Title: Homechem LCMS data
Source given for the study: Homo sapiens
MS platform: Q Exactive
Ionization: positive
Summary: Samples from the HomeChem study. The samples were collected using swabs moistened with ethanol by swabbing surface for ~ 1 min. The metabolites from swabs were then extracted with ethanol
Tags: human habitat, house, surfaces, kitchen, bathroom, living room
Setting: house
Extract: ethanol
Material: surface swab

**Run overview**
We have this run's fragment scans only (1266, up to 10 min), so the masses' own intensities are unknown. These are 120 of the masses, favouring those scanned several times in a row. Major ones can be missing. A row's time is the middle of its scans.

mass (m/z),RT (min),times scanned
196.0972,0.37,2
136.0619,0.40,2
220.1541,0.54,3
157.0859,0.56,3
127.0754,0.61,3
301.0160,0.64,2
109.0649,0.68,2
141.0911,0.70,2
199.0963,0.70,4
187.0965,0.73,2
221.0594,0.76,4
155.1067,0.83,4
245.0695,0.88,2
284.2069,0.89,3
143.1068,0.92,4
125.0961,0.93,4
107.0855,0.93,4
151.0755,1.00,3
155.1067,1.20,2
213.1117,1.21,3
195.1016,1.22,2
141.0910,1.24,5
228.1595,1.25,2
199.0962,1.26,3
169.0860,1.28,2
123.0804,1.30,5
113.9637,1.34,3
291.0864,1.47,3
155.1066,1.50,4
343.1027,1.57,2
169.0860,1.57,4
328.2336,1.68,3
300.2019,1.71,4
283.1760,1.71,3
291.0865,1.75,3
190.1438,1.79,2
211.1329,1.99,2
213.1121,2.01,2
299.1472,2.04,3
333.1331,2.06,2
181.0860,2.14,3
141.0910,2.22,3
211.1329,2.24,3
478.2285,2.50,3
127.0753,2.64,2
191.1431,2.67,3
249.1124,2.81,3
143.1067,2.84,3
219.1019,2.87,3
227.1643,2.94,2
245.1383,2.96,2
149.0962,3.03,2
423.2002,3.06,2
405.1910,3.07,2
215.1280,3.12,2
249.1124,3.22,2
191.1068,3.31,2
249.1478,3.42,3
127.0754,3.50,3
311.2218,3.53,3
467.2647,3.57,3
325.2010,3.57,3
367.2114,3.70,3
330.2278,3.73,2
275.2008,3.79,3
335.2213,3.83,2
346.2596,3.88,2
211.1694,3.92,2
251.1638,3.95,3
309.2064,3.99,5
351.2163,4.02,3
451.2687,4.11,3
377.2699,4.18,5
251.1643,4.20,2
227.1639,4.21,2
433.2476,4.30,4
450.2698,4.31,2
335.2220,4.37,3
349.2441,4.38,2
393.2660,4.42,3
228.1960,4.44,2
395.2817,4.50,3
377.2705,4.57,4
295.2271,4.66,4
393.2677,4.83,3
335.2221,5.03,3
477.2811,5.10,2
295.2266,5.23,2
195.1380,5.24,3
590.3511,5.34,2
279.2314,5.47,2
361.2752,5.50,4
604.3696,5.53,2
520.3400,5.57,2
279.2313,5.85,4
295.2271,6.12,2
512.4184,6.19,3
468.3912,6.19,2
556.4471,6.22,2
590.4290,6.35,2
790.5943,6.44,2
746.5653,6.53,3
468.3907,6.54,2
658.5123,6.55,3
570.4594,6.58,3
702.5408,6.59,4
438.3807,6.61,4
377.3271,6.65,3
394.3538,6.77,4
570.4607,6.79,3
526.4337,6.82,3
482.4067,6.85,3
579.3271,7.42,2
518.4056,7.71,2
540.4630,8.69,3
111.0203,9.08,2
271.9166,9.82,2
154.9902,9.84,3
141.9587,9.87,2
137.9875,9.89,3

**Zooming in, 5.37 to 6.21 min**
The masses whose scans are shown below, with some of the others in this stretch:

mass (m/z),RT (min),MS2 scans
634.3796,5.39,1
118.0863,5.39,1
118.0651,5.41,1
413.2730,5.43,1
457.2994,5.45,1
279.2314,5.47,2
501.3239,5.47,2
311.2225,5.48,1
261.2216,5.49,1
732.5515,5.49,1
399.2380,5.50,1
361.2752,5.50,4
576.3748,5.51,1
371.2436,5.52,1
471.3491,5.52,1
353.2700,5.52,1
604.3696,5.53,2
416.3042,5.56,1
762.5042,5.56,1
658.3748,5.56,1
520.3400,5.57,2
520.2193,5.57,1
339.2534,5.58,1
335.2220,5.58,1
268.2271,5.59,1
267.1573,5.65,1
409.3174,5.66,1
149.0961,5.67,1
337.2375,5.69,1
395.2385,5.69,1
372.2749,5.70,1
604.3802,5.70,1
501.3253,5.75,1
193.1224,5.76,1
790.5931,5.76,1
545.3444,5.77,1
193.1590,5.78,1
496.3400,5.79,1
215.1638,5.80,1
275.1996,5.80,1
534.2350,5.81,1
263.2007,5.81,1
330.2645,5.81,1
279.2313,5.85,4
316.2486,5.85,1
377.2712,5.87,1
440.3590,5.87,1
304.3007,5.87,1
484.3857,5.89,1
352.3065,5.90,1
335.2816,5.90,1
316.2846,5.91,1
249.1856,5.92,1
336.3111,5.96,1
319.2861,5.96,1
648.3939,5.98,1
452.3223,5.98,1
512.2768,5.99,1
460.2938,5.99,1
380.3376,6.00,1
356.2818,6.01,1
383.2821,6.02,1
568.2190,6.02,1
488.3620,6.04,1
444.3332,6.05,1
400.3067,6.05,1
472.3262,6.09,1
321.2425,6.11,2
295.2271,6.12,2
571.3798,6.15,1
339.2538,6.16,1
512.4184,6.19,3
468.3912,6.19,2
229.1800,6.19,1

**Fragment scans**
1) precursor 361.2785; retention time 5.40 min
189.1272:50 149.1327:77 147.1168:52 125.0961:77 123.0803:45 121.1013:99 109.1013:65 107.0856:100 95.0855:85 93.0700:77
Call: Candidate ion formulas, none certain: C20H41O3S+ 0.09. By mass alone: 149.1327 C11H17+, 125.0961 C8H13O+, 121.1013 C9H13+, 107.0856 C8H11+, 95.0855 C7H11+.

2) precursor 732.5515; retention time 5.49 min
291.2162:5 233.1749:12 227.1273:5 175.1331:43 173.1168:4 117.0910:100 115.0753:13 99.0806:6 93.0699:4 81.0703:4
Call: Tentatively PPG (12), CC(O)COC(C)COC(C)COC(C)COC(C)COC(C)COC(C)COC(C)COC(C)COC(C)COC(C)COC(C)CO (C36H74O13, [M+NH4]+). (p = 0.67).
Structure candidates for C36H74O13 [M+NH4]+, most likely first: 0.67 PPG (12), CC(O)COC(C)COC(C)COC(C)COC(C)COC(C)COC(C)COC(C)COC(C)COC(C)COC(C)COC(C)CO | 0.05 OCCCOCCCOCCCOCCCOCCCOCCCOCCCOCCCOCCCOCCCOCCCOCCCO | 0.28 not listed

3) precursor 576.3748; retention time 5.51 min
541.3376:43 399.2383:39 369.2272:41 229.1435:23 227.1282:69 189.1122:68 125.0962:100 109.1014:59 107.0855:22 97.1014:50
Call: Ion formula probably C29H54NO10+.

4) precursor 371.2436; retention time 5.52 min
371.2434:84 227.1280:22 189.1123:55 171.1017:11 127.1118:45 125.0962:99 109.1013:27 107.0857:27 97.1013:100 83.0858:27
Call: Likely formula C20H34O6 ([M+H]+, ion C20H35O6+). (p = 0.81)

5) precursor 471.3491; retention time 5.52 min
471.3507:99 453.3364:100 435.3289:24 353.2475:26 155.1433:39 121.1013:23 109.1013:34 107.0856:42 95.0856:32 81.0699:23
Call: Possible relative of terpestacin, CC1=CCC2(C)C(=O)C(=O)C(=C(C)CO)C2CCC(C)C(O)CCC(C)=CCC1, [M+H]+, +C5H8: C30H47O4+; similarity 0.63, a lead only. Candidate ion formulas, none certain: C30H47O4+ 0.81. Neutral losses: 2 H2O to 435.3289. By mass alone: 155.1433 C10H19O+, 109.1013 C8H13+, 107.0856 C8H11+, 95.0856 C7H11+, 81.0699 C6H9+.

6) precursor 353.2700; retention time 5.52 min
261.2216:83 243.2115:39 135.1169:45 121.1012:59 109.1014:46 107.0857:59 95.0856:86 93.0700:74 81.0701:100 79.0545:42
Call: Tentatively the lipid MG 18:3 (C21H36O4, [M+H]+). (p = 0.57)

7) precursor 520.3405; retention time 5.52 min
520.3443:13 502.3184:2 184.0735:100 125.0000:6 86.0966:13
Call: Likely the lipid LPC 18:2 (C26H50NO7P, [M+H]+). (p = 0.83)

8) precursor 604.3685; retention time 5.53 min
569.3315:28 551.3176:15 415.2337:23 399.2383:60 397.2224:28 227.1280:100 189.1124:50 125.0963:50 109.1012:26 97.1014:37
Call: Ion formula probably C30H54NO11+.

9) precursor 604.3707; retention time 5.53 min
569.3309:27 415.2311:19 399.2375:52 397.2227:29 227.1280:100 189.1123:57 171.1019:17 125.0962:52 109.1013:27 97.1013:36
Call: Ion formula probably C30H54NO11+.

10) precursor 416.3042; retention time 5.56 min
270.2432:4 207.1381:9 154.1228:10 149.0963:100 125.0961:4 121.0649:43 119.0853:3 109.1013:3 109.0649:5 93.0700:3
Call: Candidate ion formulas, none certain: C21H43N3O3P+ 0.15. By mass alone: 154.1228 C9H16NO+, 149.0963 C10H13O+, 121.0649 C8H9O+.

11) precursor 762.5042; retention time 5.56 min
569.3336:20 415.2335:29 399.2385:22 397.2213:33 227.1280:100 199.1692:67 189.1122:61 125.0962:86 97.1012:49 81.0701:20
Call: Likely formula C39H68O13 ([M+NH4]+, ion C39H72NO13+). (p = 0.74)

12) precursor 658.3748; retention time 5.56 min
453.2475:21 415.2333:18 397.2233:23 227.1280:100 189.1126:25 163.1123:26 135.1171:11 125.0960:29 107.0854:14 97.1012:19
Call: By mass alone: 163.1123 C11H15O+, 135.1171 C10H15+, 125.0960 C8H13O+, 107.0854 C8H11+, 97.1012 C7H13+.

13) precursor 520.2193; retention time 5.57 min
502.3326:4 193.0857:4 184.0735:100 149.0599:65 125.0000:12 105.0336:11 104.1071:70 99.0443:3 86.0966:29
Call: By mass alone: 104.1071 C5H14NO+, 86.0966 C5H12N+.

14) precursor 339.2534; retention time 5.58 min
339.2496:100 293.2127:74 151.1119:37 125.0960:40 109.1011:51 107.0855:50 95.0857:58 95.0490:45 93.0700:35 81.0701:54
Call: Neutral losses: C2H6O to 293.2127. By mass alone: 109.1011 C8H13+, 107.0855 C8H11+, 95.0857 C7H11+, 95.0490 C6H7O+, 81.0701 C6H9+.

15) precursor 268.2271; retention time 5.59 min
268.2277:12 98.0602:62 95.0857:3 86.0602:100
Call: Composition C16H30NO2+; not identified further. (p = 0.99)

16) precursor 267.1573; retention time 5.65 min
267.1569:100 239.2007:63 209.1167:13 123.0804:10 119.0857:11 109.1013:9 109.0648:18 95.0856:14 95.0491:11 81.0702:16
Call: Likely formula C13H24O4 ([M+Na]+, ion C13H24NaO4+). This ion alone may not settle the call. (p = 0.88)

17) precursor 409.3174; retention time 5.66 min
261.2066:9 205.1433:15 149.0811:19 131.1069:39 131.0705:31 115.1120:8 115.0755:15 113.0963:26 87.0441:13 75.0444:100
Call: Likely formula C21H44O7 ([M+H]+, ion C21H45O7+). (p = 0.93)

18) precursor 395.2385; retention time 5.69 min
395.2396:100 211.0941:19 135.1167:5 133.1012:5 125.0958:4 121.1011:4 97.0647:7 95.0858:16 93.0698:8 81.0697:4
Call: By mass alone: 135.1167 C10H15+, 133.1012 C10H13+, 97.0647 C6H9O+, 95.0858 C7H11+, 93.0698 C7H9+.

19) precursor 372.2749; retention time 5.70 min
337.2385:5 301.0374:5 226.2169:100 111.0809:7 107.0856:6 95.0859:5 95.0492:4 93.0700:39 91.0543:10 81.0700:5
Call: Composition C20H38NO5+; not identified further. (p = 0.95)

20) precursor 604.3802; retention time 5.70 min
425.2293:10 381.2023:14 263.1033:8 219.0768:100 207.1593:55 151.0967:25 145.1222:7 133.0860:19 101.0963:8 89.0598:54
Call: Ion formula probably C29H54N3O10+. (p = 0.51).
Structure candidates for C29H50N2O10 [M+NH4]+, most likely first: 0.18 CCCCOCCOCCOCCOC(=O)Nc1ccc(C)c(NC(=O)OCCOCCOCCOCCCC)c1 (in silico) | 0.82 not listed

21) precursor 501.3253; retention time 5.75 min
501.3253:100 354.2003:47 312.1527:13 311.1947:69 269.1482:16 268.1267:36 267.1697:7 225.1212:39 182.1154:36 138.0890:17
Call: No annotation.

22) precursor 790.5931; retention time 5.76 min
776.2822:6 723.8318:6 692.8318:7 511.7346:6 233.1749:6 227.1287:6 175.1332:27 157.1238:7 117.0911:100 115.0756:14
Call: Likely CC(O)COC(C)COC(C)COC(C)COC(C)COC(C)COC(C)COC(C)COC(C)COC(C)COC(C)COC(C)COC(C)CO (C39H80O14, [M+NH4]+). (p = 0.73).
Structure candidates for C39H80O14 [M+NH4]+, most likely first: 0.73 CC(O)COC(C)COC(C)COC(C)COC(C)COC(C)COC(C)COC(C)COC(C)COC(C)COC(C)COC(C)COC(C)CO | 0.27 not listed

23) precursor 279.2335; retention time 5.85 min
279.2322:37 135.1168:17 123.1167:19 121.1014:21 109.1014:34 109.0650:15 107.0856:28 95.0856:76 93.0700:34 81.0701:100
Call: Likely the lipid FA 18:3 (C18H30O2, [M+H]+). (p = 0.81)

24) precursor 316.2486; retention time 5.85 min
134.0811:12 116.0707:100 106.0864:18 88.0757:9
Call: Composition C17H34NO4+; not identified further. (p = 1.00)

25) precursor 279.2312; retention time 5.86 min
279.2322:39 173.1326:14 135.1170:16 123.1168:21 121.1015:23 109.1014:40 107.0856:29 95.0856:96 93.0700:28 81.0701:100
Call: Likely the lipid FA 18:3 (C18H30O2, [M+H]+). (p = 0.82)

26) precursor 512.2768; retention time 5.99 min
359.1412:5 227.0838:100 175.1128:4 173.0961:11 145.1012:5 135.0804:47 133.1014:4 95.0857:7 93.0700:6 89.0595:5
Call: Likely formula C27H39ClO6 ([M+NH4]+, ion C27H43ClNO6+). (p = 0.78).
Structure candidates for C27H39ClO6 [M+NH4]+, most likely first: 0.19 CCCCOCCOCC(O)COc1ccc(C(C)(C)c2ccc(OCC(O)CCl)cc2)cc1 (in silico) | 0.81 not listed

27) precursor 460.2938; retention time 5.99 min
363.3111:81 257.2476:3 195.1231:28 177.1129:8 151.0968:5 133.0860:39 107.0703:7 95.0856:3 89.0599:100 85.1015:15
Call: Likely CCCCCCCCCCCCOCCOCCOCCOCCOS(=O)(=O)O or a close isomer (C20H42O8S, [M+NH4]+). (p = 0.75)

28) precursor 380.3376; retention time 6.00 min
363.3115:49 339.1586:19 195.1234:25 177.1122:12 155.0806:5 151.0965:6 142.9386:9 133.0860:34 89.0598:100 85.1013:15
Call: Likely 3,6,9,12-Tetraoxatetracosan-1-ol, CCCCCCCCCCCCOCCOCCOCCOCCO or a close isomer (C20H42O5, [M+NH4]+). (p = 0.81) Class: Organooxygen compounds.

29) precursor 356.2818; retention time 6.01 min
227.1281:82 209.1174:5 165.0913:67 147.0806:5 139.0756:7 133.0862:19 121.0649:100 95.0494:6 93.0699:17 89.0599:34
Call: Tentatively CC(C)(C)CC(C)(C)c1ccc(OCCOCCOCCO)cc1 (C20H34O4, [M+NH4]+). (p = 0.63).
Structure candidates for C20H34O4 [M+NH4]+, most likely first: 0.63 CC(C)(C)CC(C)(C)c1ccc(OCCOCCOCCO)cc1 | 0.06 CCCCCC(C)(C)c1ccc(OCCOCCOCCO)cc1 | 0.31 not listed

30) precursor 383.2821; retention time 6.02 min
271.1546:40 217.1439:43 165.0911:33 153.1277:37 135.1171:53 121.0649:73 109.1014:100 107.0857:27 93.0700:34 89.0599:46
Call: By mass alone: 153.1277 C10H17O+, 135.1171 C10H15+, 121.0649 C8H9O+, 109.1014 C8H13+, 89.0599 C4H9O2+.

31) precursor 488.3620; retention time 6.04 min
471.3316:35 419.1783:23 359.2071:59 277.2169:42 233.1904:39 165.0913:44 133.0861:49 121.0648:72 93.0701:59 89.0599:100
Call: By mass alone: 133.0861 C6H13O3+, 121.0648 C8H9O+, 93.0701 C7H9+, 89.0599 C4H9O2+.

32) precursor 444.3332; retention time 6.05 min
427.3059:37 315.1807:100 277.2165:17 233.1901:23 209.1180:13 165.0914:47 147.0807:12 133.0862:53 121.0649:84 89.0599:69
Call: Likely CC(C)(C)CC(C)(C)c1ccc(OCCOCCOCCOCCOCCO)cc1 (C24H42O6, [M+NH4]+). (p = 0.76).
Structure candidates for C24H42O6 [M+NH4]+, most likely first: 0.76 CC(C)(C)CC(C)(C)c1ccc(OCCOCCOCCOCCOCCO)cc1 | 0.24 not listed

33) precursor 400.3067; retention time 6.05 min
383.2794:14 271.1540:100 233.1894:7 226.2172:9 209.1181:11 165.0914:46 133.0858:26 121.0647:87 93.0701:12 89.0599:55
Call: Likely Triton X-45(n=4), CC(C)(C)CC(C)(C)c1ccc(OCCOCCOCCOCCO)cc1 (C22H38O5, [M+NH4]+). (p = 0.78).
Structure candidates for C22H38O5 [M+NH4]+, most likely first: 0.78 Triton X-45(n=4), CC(C)(C)CC(C)(C)c1ccc(OCCOCCOCCOCCO)cc1 | 0.22 not listed

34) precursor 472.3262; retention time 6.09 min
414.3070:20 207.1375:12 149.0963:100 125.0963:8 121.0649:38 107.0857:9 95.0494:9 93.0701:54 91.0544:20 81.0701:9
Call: Candidate ion formulas, none certain: C25H46NO7+ 0.33. By mass alone: 149.0963 C10H13O+, 121.0649 C8H9O+, 107.0857 C8H11+, 93.0701 C7H9+, 91.0544 C7H7+.

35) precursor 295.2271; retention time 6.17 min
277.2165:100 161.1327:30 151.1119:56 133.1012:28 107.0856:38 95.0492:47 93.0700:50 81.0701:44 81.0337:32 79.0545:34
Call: Likely formula C18H30O3 ([M+H]+, ion C18H31O3+). (p = 0.97) Class: Fatty Acyls.

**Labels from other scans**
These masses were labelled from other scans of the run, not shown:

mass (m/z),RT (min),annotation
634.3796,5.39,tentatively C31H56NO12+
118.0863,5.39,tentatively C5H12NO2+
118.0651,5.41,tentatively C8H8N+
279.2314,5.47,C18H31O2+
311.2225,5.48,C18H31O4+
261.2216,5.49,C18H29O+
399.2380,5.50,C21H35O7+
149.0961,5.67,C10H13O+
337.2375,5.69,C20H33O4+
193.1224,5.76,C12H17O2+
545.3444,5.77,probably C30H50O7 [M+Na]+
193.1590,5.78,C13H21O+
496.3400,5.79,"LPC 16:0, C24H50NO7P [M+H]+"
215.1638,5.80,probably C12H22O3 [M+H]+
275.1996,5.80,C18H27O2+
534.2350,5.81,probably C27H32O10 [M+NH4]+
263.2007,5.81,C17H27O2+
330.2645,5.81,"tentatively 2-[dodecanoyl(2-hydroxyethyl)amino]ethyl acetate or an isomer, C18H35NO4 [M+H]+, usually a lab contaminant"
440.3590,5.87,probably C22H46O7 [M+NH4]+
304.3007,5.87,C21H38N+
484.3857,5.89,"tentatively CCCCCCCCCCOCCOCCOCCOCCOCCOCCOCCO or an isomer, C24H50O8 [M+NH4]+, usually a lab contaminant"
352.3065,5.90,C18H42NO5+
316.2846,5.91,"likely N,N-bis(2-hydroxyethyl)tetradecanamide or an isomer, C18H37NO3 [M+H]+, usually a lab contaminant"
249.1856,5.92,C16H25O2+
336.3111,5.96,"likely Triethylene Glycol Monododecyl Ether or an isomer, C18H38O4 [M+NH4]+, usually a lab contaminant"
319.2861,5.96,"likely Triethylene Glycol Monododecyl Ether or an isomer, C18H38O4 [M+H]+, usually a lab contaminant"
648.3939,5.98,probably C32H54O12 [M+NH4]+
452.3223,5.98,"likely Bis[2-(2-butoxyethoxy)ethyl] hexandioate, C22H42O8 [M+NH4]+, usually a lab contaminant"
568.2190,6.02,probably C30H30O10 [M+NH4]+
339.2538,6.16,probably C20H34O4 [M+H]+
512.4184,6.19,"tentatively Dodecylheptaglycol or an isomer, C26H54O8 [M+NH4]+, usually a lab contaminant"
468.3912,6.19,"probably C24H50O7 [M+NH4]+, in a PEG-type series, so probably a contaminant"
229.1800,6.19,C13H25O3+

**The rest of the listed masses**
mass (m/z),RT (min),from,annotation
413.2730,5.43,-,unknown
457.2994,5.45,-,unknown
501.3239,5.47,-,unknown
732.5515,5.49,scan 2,"tentatively PPG (12), C36H74O13 [M+NH4]+, usually a lab contaminant"
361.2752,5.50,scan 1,unknown
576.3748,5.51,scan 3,tentatively C29H54NO10+
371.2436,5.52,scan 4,probably C20H34O6 [M+H]+
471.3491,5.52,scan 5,unknown
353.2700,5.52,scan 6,"tentatively MG 18:3, C21H36O4 [M+H]+"
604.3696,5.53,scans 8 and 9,tentatively C30H54NO11+
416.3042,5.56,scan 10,unknown
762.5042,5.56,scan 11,probably C39H68O13 [M+NH4]+
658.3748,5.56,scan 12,unknown
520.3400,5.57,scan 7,"likely LPC 18:2, C26H50NO7P [M+H]+"
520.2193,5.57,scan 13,unknown
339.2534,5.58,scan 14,unknown
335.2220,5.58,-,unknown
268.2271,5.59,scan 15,C16H30NO2+
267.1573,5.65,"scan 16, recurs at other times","probably C13H24O4 [M+Na]+ (perhaps background, or a peak's tail)"
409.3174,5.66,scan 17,probably C21H44O7 [M+H]+
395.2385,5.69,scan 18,unknown
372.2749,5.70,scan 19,C20H38NO5+
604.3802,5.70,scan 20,tentatively C29H54N3O10+
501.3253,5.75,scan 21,unknown
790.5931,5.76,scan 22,"likely CC(O)COC(C)COC(C)COC(C)COC(C)COC(C)COC(C)COC(C)COC(C)COC(C)COC(C)COC(C)COC(C)CO, C39H80O14 [M+NH4]+, usually a lab contaminant"
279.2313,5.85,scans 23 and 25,"likely FA 18:3, C18H30O2 [M+H]+"
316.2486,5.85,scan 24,C17H34NO4+
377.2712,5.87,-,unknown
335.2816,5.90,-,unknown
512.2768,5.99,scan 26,probably C27H39ClO6 [M+NH4]+
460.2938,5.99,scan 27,"likely CCCCCCCCCCCCOCCOCCOCCOCCOS(=O)(=O)O or an isomer, C20H42O8S [M+NH4]+, usually a lab contaminant"
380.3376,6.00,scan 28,"likely 3,6,9,12-Tetraoxatetracosan-1-ol or an isomer, C20H42O5 [M+NH4]+, usually a lab contaminant"
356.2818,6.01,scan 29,"tentatively CC(C)(C)CC(C)(C)c1ccc(OCCOCCOCCO)cc1, C20H34O4 [M+NH4]+, usually a lab contaminant"
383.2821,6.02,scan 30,unknown
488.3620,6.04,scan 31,unknown
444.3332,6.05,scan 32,"likely CC(C)(C)CC(C)(C)c1ccc(OCCOCCOCCOCCOCCO)cc1, C24H42O6 [M+NH4]+, usually a lab contaminant"
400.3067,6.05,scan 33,"likely Triton X-45(n=4), C22H38O5 [M+NH4]+, usually a lab contaminant"
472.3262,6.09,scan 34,unknown
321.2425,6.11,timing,probably [M+H-H2O]+ of the molecule that gives 339.2538 (C20H34O4)
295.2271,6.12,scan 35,probably C18H30O3 [M+H]+
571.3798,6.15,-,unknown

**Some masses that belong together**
- At 6.16 min, 2 masses probably come from one molecule, C20H34O4: 339.2538 [M+H]+ and 321.2425 [M+H-H2O]+.